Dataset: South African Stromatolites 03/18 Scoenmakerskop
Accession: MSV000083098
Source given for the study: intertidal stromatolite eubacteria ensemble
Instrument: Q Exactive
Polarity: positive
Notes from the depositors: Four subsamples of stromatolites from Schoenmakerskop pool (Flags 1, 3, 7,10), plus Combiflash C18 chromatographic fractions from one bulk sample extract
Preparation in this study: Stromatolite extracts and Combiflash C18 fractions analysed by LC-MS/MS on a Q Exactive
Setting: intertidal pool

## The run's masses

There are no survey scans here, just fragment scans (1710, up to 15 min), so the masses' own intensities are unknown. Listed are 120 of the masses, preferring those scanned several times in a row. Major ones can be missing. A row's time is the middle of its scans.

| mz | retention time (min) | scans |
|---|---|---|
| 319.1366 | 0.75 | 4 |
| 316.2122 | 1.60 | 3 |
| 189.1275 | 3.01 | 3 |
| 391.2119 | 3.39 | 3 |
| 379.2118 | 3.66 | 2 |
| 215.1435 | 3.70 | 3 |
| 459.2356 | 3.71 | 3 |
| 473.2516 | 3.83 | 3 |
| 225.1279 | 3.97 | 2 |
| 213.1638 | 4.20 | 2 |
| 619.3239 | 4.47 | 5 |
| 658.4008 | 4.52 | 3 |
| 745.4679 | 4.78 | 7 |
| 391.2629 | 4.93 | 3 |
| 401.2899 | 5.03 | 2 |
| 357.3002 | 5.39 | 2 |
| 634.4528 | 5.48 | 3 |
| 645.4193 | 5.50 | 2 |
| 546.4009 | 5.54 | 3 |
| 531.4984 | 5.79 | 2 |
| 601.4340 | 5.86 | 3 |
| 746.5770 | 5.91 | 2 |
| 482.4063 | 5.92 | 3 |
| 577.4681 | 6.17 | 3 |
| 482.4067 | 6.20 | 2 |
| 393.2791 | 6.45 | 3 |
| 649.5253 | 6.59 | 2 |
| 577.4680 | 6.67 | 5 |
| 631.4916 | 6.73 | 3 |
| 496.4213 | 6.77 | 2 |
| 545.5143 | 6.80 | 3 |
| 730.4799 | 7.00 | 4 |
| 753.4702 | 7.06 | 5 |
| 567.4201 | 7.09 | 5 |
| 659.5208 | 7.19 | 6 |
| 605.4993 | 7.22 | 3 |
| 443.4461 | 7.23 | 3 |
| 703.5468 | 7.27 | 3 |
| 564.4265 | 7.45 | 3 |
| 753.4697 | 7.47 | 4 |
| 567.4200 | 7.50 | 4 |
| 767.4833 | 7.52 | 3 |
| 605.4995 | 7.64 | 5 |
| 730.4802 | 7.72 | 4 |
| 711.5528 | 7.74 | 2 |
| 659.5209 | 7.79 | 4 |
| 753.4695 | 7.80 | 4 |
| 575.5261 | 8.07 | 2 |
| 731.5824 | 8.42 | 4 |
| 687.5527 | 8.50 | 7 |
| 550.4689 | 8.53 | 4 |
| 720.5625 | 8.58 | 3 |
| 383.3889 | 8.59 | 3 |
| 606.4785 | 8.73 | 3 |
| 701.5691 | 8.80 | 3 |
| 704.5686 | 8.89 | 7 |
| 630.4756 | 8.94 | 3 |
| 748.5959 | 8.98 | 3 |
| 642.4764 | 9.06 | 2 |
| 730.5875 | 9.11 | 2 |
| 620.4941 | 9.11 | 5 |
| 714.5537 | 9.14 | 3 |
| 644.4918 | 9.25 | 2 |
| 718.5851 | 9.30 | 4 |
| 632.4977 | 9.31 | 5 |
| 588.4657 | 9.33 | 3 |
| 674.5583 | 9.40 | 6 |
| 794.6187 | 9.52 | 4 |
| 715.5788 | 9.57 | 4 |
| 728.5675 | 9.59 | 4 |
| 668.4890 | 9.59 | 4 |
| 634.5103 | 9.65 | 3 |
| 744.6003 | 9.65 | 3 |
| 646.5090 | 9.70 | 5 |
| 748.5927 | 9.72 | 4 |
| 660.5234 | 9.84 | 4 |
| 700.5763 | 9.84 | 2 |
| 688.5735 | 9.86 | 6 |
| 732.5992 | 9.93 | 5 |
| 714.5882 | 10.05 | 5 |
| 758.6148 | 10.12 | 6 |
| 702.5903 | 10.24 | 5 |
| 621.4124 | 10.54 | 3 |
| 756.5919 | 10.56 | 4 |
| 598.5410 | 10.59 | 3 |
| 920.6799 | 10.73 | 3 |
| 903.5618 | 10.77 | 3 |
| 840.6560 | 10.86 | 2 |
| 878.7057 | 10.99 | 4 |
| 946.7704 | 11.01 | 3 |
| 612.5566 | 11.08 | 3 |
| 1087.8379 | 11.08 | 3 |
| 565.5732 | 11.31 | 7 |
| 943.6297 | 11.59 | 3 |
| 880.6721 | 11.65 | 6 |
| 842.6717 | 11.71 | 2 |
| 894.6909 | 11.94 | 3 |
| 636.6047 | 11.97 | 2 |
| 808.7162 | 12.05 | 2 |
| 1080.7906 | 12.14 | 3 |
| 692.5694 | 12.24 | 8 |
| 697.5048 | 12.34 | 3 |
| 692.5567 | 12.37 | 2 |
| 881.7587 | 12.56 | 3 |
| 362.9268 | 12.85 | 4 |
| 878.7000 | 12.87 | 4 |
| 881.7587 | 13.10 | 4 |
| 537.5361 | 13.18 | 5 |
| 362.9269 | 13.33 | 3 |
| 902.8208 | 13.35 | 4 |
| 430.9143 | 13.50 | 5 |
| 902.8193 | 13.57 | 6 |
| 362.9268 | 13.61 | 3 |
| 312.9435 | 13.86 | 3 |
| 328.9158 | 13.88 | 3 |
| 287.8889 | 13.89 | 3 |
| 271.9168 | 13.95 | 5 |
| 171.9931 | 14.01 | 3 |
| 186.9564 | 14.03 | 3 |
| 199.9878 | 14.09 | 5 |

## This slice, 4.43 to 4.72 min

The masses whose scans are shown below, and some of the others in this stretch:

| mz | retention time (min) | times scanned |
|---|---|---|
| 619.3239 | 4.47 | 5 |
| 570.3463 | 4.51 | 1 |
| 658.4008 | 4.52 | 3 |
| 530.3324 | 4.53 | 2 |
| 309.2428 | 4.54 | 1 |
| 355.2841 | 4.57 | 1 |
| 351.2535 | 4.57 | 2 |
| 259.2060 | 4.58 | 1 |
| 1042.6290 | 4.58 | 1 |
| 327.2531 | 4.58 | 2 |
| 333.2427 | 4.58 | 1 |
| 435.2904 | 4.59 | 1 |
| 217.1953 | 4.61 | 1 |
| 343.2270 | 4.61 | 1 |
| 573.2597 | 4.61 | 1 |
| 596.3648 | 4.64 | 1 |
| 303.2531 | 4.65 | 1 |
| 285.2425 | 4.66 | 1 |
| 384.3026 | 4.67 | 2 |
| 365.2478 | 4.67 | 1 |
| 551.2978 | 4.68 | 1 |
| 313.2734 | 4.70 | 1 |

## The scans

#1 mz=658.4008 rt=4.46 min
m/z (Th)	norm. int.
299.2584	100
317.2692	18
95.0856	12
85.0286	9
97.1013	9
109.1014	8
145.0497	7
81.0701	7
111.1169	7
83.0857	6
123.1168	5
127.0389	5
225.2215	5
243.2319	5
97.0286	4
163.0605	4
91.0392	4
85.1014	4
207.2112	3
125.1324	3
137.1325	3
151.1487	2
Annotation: Ion formula probably C30H60NO14+.
Fragment ions:
- 81.0701 C6H9+
- 83.0857 C6H11+
- 85.0286 C4H5O2+
- 95.0856 C7H11+
- 97.0286 C5H5O2+
- 97.1013 C7H13+
- 109.1014 C8H13+
- 111.1169 C8H15+
- 123.1168 C9H15+
- 127.0389 C6H7O3+
- 145.0497 C6H9O4+
- 225.2215 C15H29O+
- 243.2319 C15H31O2+
- 299.2584 C18H35O3+
- 317.2692 C18H37O4+

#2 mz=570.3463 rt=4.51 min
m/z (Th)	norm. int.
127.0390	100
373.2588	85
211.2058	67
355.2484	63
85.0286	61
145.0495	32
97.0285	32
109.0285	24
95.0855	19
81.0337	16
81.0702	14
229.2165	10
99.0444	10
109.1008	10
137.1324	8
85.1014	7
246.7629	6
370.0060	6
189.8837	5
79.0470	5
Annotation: [M+NH4]+ of C26H48O12; a weak lead is CCCCCCCCCCCCCC(=O)OCC1OC(OC2OC(CO)C(O)C(O)C2O)C(O)C(O)C1O or something close to it. Confidence 0.52. Class: Saccharolipids.
Possible structures for C26H48O12 [M+NH4]+ (probability):
- CCCCCCCCCCCCCC(=O)OCC1OC(OC2OC(CO)C(O)C(O)C2O)C(O)C(O)C1O, p=0.10
- CCCCCCCCCCCCCC(=O)OCC1OC(OC2(CO)OC(CO)C(O)C2O)C(O)C(O)C1O, p=0.04
- something else, p=0.86
Fragment ions:
- 81.0337 C5H5O+
- 81.0702 C6H9+
- 85.0286 C4H5O2+
- 85.1014 C6H13+
- 95.0855 C7H11+
- 97.0285 C5H5O2+
- 99.0444 C5H7O2+
- 109.0285 C6H5O2+
- 109.1008 C8H13+
- 127.0390 C6H7O3+
- 137.1324 C10H17+
- 145.0495 C6H9O4+
- 211.2058 C14H27O+
- 229.2165 C14H29O2+
- 373.2588 C20H37O6+

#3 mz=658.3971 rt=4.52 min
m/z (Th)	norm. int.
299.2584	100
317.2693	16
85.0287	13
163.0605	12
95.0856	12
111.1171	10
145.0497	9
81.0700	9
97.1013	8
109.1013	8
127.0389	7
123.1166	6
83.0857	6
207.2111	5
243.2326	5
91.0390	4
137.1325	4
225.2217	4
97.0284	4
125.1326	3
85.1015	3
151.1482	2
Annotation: Ion formula probably C30H60NO14+.
Fragment ions:
- 81.0700 C6H9+
- 83.0857 C6H11+
- 85.0287 C4H5O2+
- 91.0390 C3H7O3+
- 95.0856 C7H11+
- 97.1013 C7H13+
- 109.1013 C8H13+
- 111.1171 C8H15+
- 123.1166 C9H15+
- 127.0389 C6H7O3+
- 145.0497 C6H9O4+
- 163.0605 C6H11O5+
- 207.2111 C15H27+
- 243.2326 C15H31O2+
- 299.2584 C18H35O3+
- 317.2693 C18H37O4+

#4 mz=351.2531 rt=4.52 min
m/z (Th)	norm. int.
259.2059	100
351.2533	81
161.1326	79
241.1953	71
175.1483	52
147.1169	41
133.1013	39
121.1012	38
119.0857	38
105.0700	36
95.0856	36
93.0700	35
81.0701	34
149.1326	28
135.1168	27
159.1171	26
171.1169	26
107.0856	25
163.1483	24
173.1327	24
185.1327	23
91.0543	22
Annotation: The ion is C21H35O4+. Confidence 1.00.
Fragment ions:
- 81.0701 C6H9+
- 91.0543 C7H7+
- 93.0700 C7H9+
- 95.0856 C7H11+
- 105.0700 C8H9+
- 107.0856 C8H11+
- 119.0857 C9H11+
- 133.1013 C10H13+
- 135.1168 C10H15+
- 147.1169 C11H15+
- 149.1326 C11H17+
- 159.1171 C12H15+
- 161.1326 C12H17+
- 163.1483 C12H19+
- 171.1169 C13H15+
- 173.1327 C13H17+
- 175.1483 C13H19+
- 185.1327 C14H17+
- 241.1953 C18H25+
- 259.2059 C18H27O+ (C3H8O3 lost)
- 351.2533 C21H35O4+ (precursor)

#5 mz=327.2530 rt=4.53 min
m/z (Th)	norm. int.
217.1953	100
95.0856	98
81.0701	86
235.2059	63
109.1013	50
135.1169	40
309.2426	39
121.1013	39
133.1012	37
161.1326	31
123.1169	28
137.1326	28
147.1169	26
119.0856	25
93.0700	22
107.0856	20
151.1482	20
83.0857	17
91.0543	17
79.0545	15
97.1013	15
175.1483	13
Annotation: Tentatively the lipid MG 16:2 (C19H34O4, [M+H]+). Confidence 0.68.
Fragment ions:
- 79.0545 C6H7+
- 81.0701 C6H9+
- 83.0857 C6H11+
- 91.0543 C7H7+
- 93.0700 C7H9+
- 95.0856 C7H11+
- 97.1013 C7H13+
- 107.0856 C8H11+
- 109.1013 C8H13+
- 119.0856 C9H11+
- 123.1169 C9H15+
- 133.1012 C10H13+
- 135.1169 C10H15+
- 137.1326 C10H17+
- 147.1169 C11H15+
- 151.1482 C11H19+
- 161.1326 C12H17+
- 175.1483 C13H19+
- 217.1953 C16H25+
- 235.2059 C16H27O+ (C3H8O3 lost)
- 309.2426 C19H33O3+ (H2O lost)

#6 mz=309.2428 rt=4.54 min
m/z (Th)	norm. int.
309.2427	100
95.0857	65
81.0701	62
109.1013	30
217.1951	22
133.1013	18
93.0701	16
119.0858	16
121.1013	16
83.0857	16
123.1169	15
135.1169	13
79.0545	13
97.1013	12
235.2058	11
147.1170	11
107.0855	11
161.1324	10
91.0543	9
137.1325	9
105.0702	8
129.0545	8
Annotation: Elutes with scan 5, and the two masses fit one molecule, C19H34O4, as [M+H]+ there and [M+H-H2O]+ here. That would make the ion C19H33O3+.
Fragment ions:
- 79.0545 C6H7+
- 81.0701 C6H9+
- 83.0857 C6H11+
- 91.0543 C7H7+
- 93.0701 C7H9+
- 95.0857 C7H11+
- 97.1013 C7H13+
- 105.0702 C8H9+
- 107.0855 C8H11+
- 109.1013 C8H13+
- 119.0858 C9H11+
- 123.1169 C9H15+
- 129.0545 C6H9O3+
- 133.1013 C10H13+
- 135.1169 C10H15+
- 137.1325 C10H17+
- 147.1170 C11H15+
- 161.1324 C12H17+
- 217.1951 C16H25+ (C3H8O3 lost)
- 235.2058 C16H27O+ (C3H6O2 lost)
- 309.2427 C19H33O3+ (precursor)

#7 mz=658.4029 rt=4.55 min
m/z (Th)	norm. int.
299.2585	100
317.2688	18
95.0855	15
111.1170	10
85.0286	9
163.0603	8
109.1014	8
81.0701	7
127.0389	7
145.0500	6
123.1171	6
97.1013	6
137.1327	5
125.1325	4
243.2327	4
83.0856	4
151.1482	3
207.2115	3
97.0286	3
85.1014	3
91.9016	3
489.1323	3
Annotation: Ion formula probably C30H60NO14+.
Fragment ions:
- 81.0701 C6H9+
- 85.0286 C4H5O2+
- 95.0855 C7H11+
- 97.1013 C7H13+
- 109.1014 C8H13+
- 111.1170 C8H15+
- 123.1171 C9H15+
- 125.1325 C9H17+
- 127.0389 C6H7O3+
- 137.1327 C10H17+
- 145.0500 C6H9O4+
- 163.0603 C6H11O5+
- 299.2585 C18H35O3+
- 317.2688 C18H37O4+

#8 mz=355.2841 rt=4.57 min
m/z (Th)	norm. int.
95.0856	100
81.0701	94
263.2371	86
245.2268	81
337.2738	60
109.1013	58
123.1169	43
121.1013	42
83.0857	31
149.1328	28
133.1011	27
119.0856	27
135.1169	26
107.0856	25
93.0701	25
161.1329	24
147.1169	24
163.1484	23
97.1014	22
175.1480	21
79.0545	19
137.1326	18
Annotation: Likely formula C21H38O4 ([M+H]+, ion C21H39O4+). Confidence 0.95.
Fragment ions:
- 79.0545 C6H7+
- 81.0701 C6H9+
- 83.0857 C6H11+
- 93.0701 C7H9+
- 95.0856 C7H11+
- 97.1014 C7H13+
- 107.0856 C8H11+
- 109.1013 C8H13+
- 119.0856 C9H11+
- 123.1169 C9H15+
- 133.1011 C10H13+
- 135.1169 C10H15+
- 137.1326 C10H17+
- 147.1169 C11H15+
- 149.1328 C11H17+
- 161.1329 C12H17+
- 163.1484 C12H19+
- 175.1480 C13H19+
- 245.2268 C18H29+
- 263.2371 C18H31O+ (C3H8O3 lost)
- 337.2738 C21H37O3+ (H2O lost)

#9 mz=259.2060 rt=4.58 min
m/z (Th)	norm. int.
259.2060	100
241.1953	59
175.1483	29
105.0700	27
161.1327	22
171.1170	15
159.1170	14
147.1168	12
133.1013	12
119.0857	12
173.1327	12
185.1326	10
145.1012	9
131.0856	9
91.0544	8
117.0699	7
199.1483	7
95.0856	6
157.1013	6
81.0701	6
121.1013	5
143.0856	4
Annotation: The ion is C18H27O+. Confidence 1.00. Class: Fatty Acyls.
Fragment ions:
- 81.0701 C6H9+
- 91.0544 C7H7+
- 95.0856 C7H11+
- 105.0700 C8H9+
- 117.0699 C9H9+
- 119.0857 C9H11+
- 131.0856 C10H11+
- 133.1013 C10H13+
- 143.0856 C11H11+
- 145.1012 C11H13+
- 147.1168 C11H15+
- 157.1013 C12H13+
- 159.1170 C12H15+
- 161.1327 C12H17+ (C6H10O lost)
- 171.1170 C13H15+ (C5H12O lost)
- 173.1327 C13H17+ (C5H10O lost)
- 175.1483 C13H19+ (C5H8O lost)
- 185.1326 C14H17+ (C4H10O lost)
- 199.1483 C15H19+ (C3H8O lost)
- 241.1953 C18H25+ (H2O lost)
- 259.2060 C18H27O+ (precursor)

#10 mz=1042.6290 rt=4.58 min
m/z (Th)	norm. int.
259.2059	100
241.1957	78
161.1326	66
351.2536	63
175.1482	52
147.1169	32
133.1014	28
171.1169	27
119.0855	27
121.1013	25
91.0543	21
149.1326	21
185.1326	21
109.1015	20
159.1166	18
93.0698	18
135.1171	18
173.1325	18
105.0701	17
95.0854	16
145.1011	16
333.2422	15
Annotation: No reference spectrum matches. No confident formula. By mass alone: 173.1325 C13H17+, 171.1169 C13H15+, 161.1326 C12H17+, 159.1166 C12H15+, 149.1326 C11H17+, 147.1169 C11H15+, 145.1011 C11H13+, 135.1171 C10H15+, 133.1014 C10H13+, 119.0855 C9H11+, 109.1015 C8H13+, 105.0701 C8H9+, 95.0854 C7H11+, 93.0698 C7H9+, 91.0543 C7H7+. Possible markers: 91.0543 (benzyl or tropylium).

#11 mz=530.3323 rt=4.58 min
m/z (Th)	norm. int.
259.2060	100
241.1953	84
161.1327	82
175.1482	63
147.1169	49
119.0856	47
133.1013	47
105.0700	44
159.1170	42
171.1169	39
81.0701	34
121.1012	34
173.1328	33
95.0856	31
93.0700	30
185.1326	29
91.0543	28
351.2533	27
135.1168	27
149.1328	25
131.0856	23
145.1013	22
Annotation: Likely formula C27H44O9 ([M+NH4]+, ion C27H48NO9+). Confidence 0.97.
Fragment ions:
- 81.0701 C6H9+
- 91.0543 C7H7+
- 93.0700 C7H9+
- 95.0856 C7H11+
- 105.0700 C8H9+
- 119.0856 C9H11+
- 131.0856 C10H11+
- 133.1013 C10H13+
- 135.1168 C10H15+
- 145.1013 C11H13+
- 147.1169 C11H15+
- 149.1328 C11H17+
- 159.1170 C12H15+
- 161.1327 C12H17+
- 171.1169 C13H15+
- 173.1328 C13H17+
- 175.1482 C13H19+
- 185.1326 C14H17+
- 241.1953 C18H25+
- 259.2060 C18H27O+
- 351.2533 C21H35O4+

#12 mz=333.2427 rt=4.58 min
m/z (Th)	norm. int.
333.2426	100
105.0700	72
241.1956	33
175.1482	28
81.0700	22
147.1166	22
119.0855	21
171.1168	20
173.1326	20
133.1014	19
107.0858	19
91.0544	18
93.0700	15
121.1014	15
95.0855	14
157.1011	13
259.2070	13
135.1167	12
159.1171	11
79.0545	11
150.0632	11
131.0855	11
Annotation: The ion is C21H33O3+. Confidence 0.99.
Fragment ions:
- 79.0545 C6H7+
- 81.0700 C6H9+
- 91.0544 C7H7+
- 93.0700 C7H9+
- 95.0855 C7H11+
- 105.0700 C8H9+
- 107.0858 C8H11+
- 119.0855 C9H11+
- 131.0855 C10H11+
- 133.1014 C10H13+
- 135.1167 C10H15+
- 147.1166 C11H15+
- 157.1011 C12H13+
- 159.1171 C12H15+
- 171.1168 C13H15+
- 173.1326 C13H17+
- 175.1482 C13H19+
- 241.1956 C18H25+ (C3H8O3 lost)
- 259.2070 C18H27O+ (C3H6O2 lost)
- 333.2426 C21H33O3+ (precursor)

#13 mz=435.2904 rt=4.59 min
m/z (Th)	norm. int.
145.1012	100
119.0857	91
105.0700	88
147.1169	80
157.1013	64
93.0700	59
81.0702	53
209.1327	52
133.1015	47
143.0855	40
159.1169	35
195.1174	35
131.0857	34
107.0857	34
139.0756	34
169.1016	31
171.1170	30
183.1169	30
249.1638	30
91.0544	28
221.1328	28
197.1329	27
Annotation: The ion is C29H39O3+. Confidence 0.93.
Fragment ions:
- 81.0702 C6H9+
- 91.0544 C7H7+
- 93.0700 C7H9+
- 105.0700 C8H9+
- 107.0857 C8H11+
- 119.0857 C9H11+
- 131.0857 C10H11+
- 133.1015 C10H13+
- 139.0756 C8H11O2+
- 143.0855 C11H11+
- 145.1012 C11H13+
- 147.1169 C11H15+
- 157.1013 C12H13+
- 159.1169 C12H15+
- 169.1016 C13H13+
- 171.1170 C13H15+
- 183.1169 C14H15+
- 195.1174 C15H15+
- 197.1329 C15H17+
- 209.1327 C16H17+
- 221.1328 C17H17+
- 249.1638 C19H21+

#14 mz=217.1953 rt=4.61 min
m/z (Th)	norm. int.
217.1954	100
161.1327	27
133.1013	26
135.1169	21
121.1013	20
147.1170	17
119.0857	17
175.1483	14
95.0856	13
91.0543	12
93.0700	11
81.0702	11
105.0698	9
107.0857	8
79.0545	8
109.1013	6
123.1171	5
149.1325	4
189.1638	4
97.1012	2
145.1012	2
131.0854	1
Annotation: The ion is C16H25+. Confidence 1.00.
Fragment ions:
- 79.0545 C6H7+
- 81.0702 C6H9+
- 91.0543 C7H7+
- 93.0700 C7H9+
- 95.0856 C7H11+
- 97.1012 C7H13+
- 105.0698 C8H9+
- 107.0857 C8H11+
- 109.1013 C8H13+
- 119.0857 C9H11+ (C7H14 lost)
- 123.1171 C9H15+ (C7H10 lost)
- 131.0854 C10H11+ (C6H14 lost)
- 133.1013 C10H13+ (C6H12 lost)
- 135.1169 C10H15+ (C6H10 lost)
- 145.1012 C11H13+ (C5H12 lost)
- 147.1170 C11H15+ (C5H10 lost)
- 149.1325 C11H17+ (C5H8 lost)
- 161.1327 C12H17+ (C4H8 lost)
- 175.1483 C13H19+ (C3H6 lost)
- 189.1638 C14H21+ (C2H4 lost)
- 217.1954 C16H25+ (precursor)

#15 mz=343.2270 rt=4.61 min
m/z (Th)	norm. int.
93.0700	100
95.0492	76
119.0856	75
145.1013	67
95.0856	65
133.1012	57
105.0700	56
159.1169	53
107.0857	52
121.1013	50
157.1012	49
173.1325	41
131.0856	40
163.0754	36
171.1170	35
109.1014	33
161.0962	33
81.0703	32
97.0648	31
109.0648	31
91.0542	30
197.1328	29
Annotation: The ion is C22H31O3+. Confidence 1.00.
Fragment ions:
- 81.0703 C6H9+
- 91.0542 C7H7+
- 93.0700 C7H9+
- 95.0492 C6H7O+
- 95.0856 C7H11+
- 97.0648 C6H9O+
- 105.0700 C8H9+
- 107.0857 C8H11+
- 109.0648 C7H9O+
- 109.1014 C8H13+
- 119.0856 C9H11+
- 131.0856 C10H11+
- 133.1012 C10H13+
- 145.1013 C11H13+
- 157.1012 C12H13+
- 159.1169 C12H15+
- 161.0962 C11H13O+
- 163.0754 C10H11O2+
- 171.1170 C13H15+
- 173.1325 C13H17+
- 197.1328 C15H17+

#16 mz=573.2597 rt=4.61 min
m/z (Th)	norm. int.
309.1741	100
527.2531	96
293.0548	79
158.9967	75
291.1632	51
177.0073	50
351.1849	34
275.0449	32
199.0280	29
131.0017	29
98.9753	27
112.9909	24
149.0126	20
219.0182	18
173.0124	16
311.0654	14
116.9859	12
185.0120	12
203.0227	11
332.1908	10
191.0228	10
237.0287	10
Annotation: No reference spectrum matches. Tentative formulas, best first: C24H47O11P2+, score 0.25. Neutral losses: CH2O2 to 527.2531.

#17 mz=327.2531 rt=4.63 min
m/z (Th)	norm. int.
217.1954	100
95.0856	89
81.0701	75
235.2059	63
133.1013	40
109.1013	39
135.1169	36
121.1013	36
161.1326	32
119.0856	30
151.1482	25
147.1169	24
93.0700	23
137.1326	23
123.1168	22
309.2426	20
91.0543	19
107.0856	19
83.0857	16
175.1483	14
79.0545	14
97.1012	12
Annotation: Tentatively the lipid MG 16:2 (C19H34O4, [M+H]+). Confidence 0.68.
Fragment ions:
- 79.0545 C6H7+
- 81.0701 C6H9+
- 83.0857 C6H11+
- 91.0543 C7H7+
- 93.0700 C7H9+
- 95.0856 C7H11+
- 97.1012 C7H13+
- 107.0856 C8H11+
- 109.1013 C8H13+
- 119.0856 C9H11+
- 123.1168 C9H15+
- 133.1013 C10H13+
- 135.1169 C10H15+
- 137.1326 C10H17+
- 147.1169 C11H15+
- 151.1482 C11H19+
- 161.1326 C12H17+
- 175.1483 C13H19+
- 217.1954 C16H25+
- 235.2059 C16H27O+ (C3H8O3 lost)
- 309.2426 C19H33O3+ (H2O lost)

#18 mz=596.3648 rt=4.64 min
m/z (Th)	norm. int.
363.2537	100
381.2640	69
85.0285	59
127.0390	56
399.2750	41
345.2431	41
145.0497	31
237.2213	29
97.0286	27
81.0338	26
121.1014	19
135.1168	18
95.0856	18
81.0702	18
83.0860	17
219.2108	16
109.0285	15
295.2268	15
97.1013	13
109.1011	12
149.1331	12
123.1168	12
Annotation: Likely formula C28H50O12 ([M+NH4]+, ion C28H54NO12+). Confidence 1.00.
Fragment ions:
- 81.0338 C5H5O+
- 81.0702 C6H9+
- 83.0860 C6H11+
- 85.0285 C4H5O2+
- 95.0856 C7H11+
- 97.0286 C5H5O2+
- 97.1013 C7H13+
- 109.0285 C6H5O2+
- 109.1011 C8H13+
- 123.1168 C9H15+
- 127.0390 C6H7O3+
- 135.1168 C10H15+
- 145.0497 C6H9O4+
- 149.1331 C11H17+
- 219.2108 C16H27+
- 237.2213 C16H29O+
- 295.2268 C18H31O3+
- 399.2750 C22H39O6+

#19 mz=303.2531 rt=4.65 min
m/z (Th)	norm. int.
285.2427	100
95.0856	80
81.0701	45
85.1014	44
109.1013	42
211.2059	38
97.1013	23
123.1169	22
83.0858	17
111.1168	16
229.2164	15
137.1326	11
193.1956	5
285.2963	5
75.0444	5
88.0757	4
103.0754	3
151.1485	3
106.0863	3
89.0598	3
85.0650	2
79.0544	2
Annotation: Tentative: MG 14:0 (C17H34O4, [M+H]+).
Fragment ions:
- 75.0444 C3H7O2+
- 81.0701 C6H9+
- 83.0858 C6H11+
- 85.1014 C6H13+
- 95.0856 C7H11+
- 97.1013 C7H13+
- 109.1013 C8H13+
- 111.1168 C8H15+
- 123.1169 C9H15+
- 137.1326 C10H17+
- 193.1956 C14H25+
- 211.2059 C14H27O+ (C3H8O3 lost)
- 229.2164 C14H29O2+ (C3H6O2 lost)
- 285.2427 C17H33O3+ (H2O lost)

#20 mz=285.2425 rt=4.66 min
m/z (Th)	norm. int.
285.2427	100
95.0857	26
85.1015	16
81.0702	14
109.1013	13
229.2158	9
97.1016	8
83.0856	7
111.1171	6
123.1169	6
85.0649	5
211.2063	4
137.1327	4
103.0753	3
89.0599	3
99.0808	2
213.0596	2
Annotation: Comes out with scan 19, and the two masses fit one molecule, C17H34O4, as [M+H]+ there and [M+H-H2O]+ here. The ion is then C17H33O3+.
Fragment ions:
- 81.0702 C6H9+
- 83.0856 C6H11+
- 85.0649 C5H9O+
- 85.1015 C6H13+
- 95.0857 C7H11+
- 97.1016 C7H13+
- 99.0808 C6H11O+
- 103.0753 C5H11O2+
- 109.1013 C8H13+
- 111.1171 C8H15+
- 123.1169 C9H15+
- 137.1327 C10H17+
- 211.2063 C14H27O+ (C3H6O2 lost)
- 229.2158 C14H29O2+ (C3H4O lost)
- 285.2427 C17H33O3+ (precursor)

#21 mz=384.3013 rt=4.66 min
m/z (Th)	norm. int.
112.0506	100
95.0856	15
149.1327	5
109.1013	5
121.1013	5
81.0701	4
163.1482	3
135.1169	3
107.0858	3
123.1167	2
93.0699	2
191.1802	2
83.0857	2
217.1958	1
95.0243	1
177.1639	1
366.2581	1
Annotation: Likely formula C24H37N3O ([M+H]+, ion C24H38N3O+). Confidence 0.71.
Fragment ions:
- 81.0701 C6H9+
- 95.0856 C7H11+
- 109.1013 C8H13+
- 112.0506 C4H6N3O+
- 149.1327 C11H17+

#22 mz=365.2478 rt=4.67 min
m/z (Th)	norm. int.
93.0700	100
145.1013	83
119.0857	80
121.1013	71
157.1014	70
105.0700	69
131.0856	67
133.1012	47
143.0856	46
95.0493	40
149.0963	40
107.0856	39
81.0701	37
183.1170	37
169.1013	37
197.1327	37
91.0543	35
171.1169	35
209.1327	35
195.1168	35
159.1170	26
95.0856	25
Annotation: The ion is C25H33O2+. Confidence 1.00.
Fragment ions:
- 81.0701 C6H9+
- 91.0543 C7H7+
- 93.0700 C7H9+
- 95.0493 C6H7O+
- 95.0856 C7H11+
- 105.0700 C8H9+
- 107.0856 C8H11+
- 119.0857 C9H11+
- 131.0856 C10H11+
- 133.1012 C10H13+
- 143.0856 C11H11+
- 145.1013 C11H13+
- 149.0963 C10H13O+
- 157.1014 C12H13+
- 159.1170 C12H15+
- 169.1013 C13H13+
- 171.1169 C13H15+
- 183.1170 C14H15+
- 195.1168 C15H15+
- 197.1327 C15H17+
- 209.1327 C16H17+

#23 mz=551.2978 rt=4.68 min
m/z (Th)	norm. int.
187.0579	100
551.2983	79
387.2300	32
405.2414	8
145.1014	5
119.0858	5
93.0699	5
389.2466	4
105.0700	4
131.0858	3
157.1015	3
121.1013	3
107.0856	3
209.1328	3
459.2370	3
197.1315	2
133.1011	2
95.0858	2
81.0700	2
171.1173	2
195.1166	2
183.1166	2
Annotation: Ion formula probably C31H44NaO7+. Confidence 0.68.
Possible structures for C31H44O7 [M+Na]+ (probability):
- CC1OC(OC2C=C3CCC4C(CCC5(C)C(C6=CCC(=O)C=C6)CCC45O)C3(C)CC2)C(O)C(O)C1O, p=0.13
- C=C1C=CC(C2CCC3(O)C4CCC5=CC(OC6OC(C)C(O)C(O)C6O)CCC5(C)C4CCC23C)=CO1, p=0.07
- something else, p=0.80
Fragment ions:
- 93.0699 C7H9+
- 105.0700 C8H9+
- 119.0858 C9H11+
- 145.1014 C11H13+
- 187.0579 C6H12NaO5+
- 387.2300 C25H32NaO2+
- 389.2466 C25H34NaO2+
- 405.2414 C25H34NaO3+
- 551.2983 C31H44NaO7+ (precursor)

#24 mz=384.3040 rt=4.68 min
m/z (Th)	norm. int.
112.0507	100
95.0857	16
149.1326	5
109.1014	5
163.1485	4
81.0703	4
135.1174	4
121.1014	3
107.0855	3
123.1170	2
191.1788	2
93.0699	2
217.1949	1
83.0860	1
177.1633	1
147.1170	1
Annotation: Likely formula C24H37N3O ([M+H]+, ion C24H38N3O+). Confidence 0.71.
Fragment ions:
- 95.0857 C7H11+
- 109.1014 C8H13+
- 112.0507 C4H6N3O+
- 149.1326 C11H17+

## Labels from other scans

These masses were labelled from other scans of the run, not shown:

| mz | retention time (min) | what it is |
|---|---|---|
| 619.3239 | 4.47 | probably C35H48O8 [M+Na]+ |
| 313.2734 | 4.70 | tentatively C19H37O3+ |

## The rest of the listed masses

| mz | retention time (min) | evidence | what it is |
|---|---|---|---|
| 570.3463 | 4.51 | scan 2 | tentatively CCCCCCCCCCCCCC(=O)OCC1OC(OC2OC(CO)C(O)C(O)C2O)C(O)C(O)C1O or an isomer, C26H48O12 [M+NH4]+ |
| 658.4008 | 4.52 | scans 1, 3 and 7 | tentatively C30H60NO14+ |
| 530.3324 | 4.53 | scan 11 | probably C27H44O9 [M+NH4]+ |
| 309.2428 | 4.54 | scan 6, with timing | probably [M+H-H2O]+ of the molecule that gives 327.2531 (tentatively MG 16:2) |
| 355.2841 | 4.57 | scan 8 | probably C21H38O4 [M+H]+ |
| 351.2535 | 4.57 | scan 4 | C21H35O4+ |
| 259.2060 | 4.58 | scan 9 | C18H27O+ |
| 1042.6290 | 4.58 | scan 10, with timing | probably [2M+NH4]+ of the molecule that gives 530.3324 (C27H44O9) |
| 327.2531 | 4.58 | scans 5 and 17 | tentatively MG 16:2, C19H34O4 [M+H]+ |
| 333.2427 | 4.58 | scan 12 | C21H33O3+ |
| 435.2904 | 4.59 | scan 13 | C29H39O3+ |
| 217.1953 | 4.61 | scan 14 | C16H25+ |
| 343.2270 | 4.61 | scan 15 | C22H31O3+ |
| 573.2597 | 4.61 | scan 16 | unassigned |
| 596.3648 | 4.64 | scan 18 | probably C28H50O12 [M+NH4]+ |
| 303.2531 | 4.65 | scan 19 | tentatively MG 14:0 or an isomer, C17H34O4 [M+H]+ |
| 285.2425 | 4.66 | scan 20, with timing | probably [M+H-H2O]+ of the molecule that gives 303.2531 (tentatively MG 14:0 or an isomer) |
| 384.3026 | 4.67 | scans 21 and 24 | probably C24H37N3O [M+H]+ |
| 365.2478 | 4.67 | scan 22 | C25H33O2+ |
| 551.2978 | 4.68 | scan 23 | tentatively C31H44NaO7+ |

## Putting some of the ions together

- At 4.53 min, 2 masses probably come from one molecule, C27H44O9: 530.3324 [M+NH4]+ and 1042.6290 [2M+NH4]+.
- At 4.58 min, 2 masses probably come from one molecule, tentatively MG 16:2 (C19H34O4): 327.2531 [M+H]+ and 309.2428 [M+H-H2O]+.
- At 4.65 min, 2 masses probably come from one molecule, tentatively MG 14:0 or an isomer (C17H34O4): 303.2531 [M+H]+ and 285.2425 [M+H-H2O]+.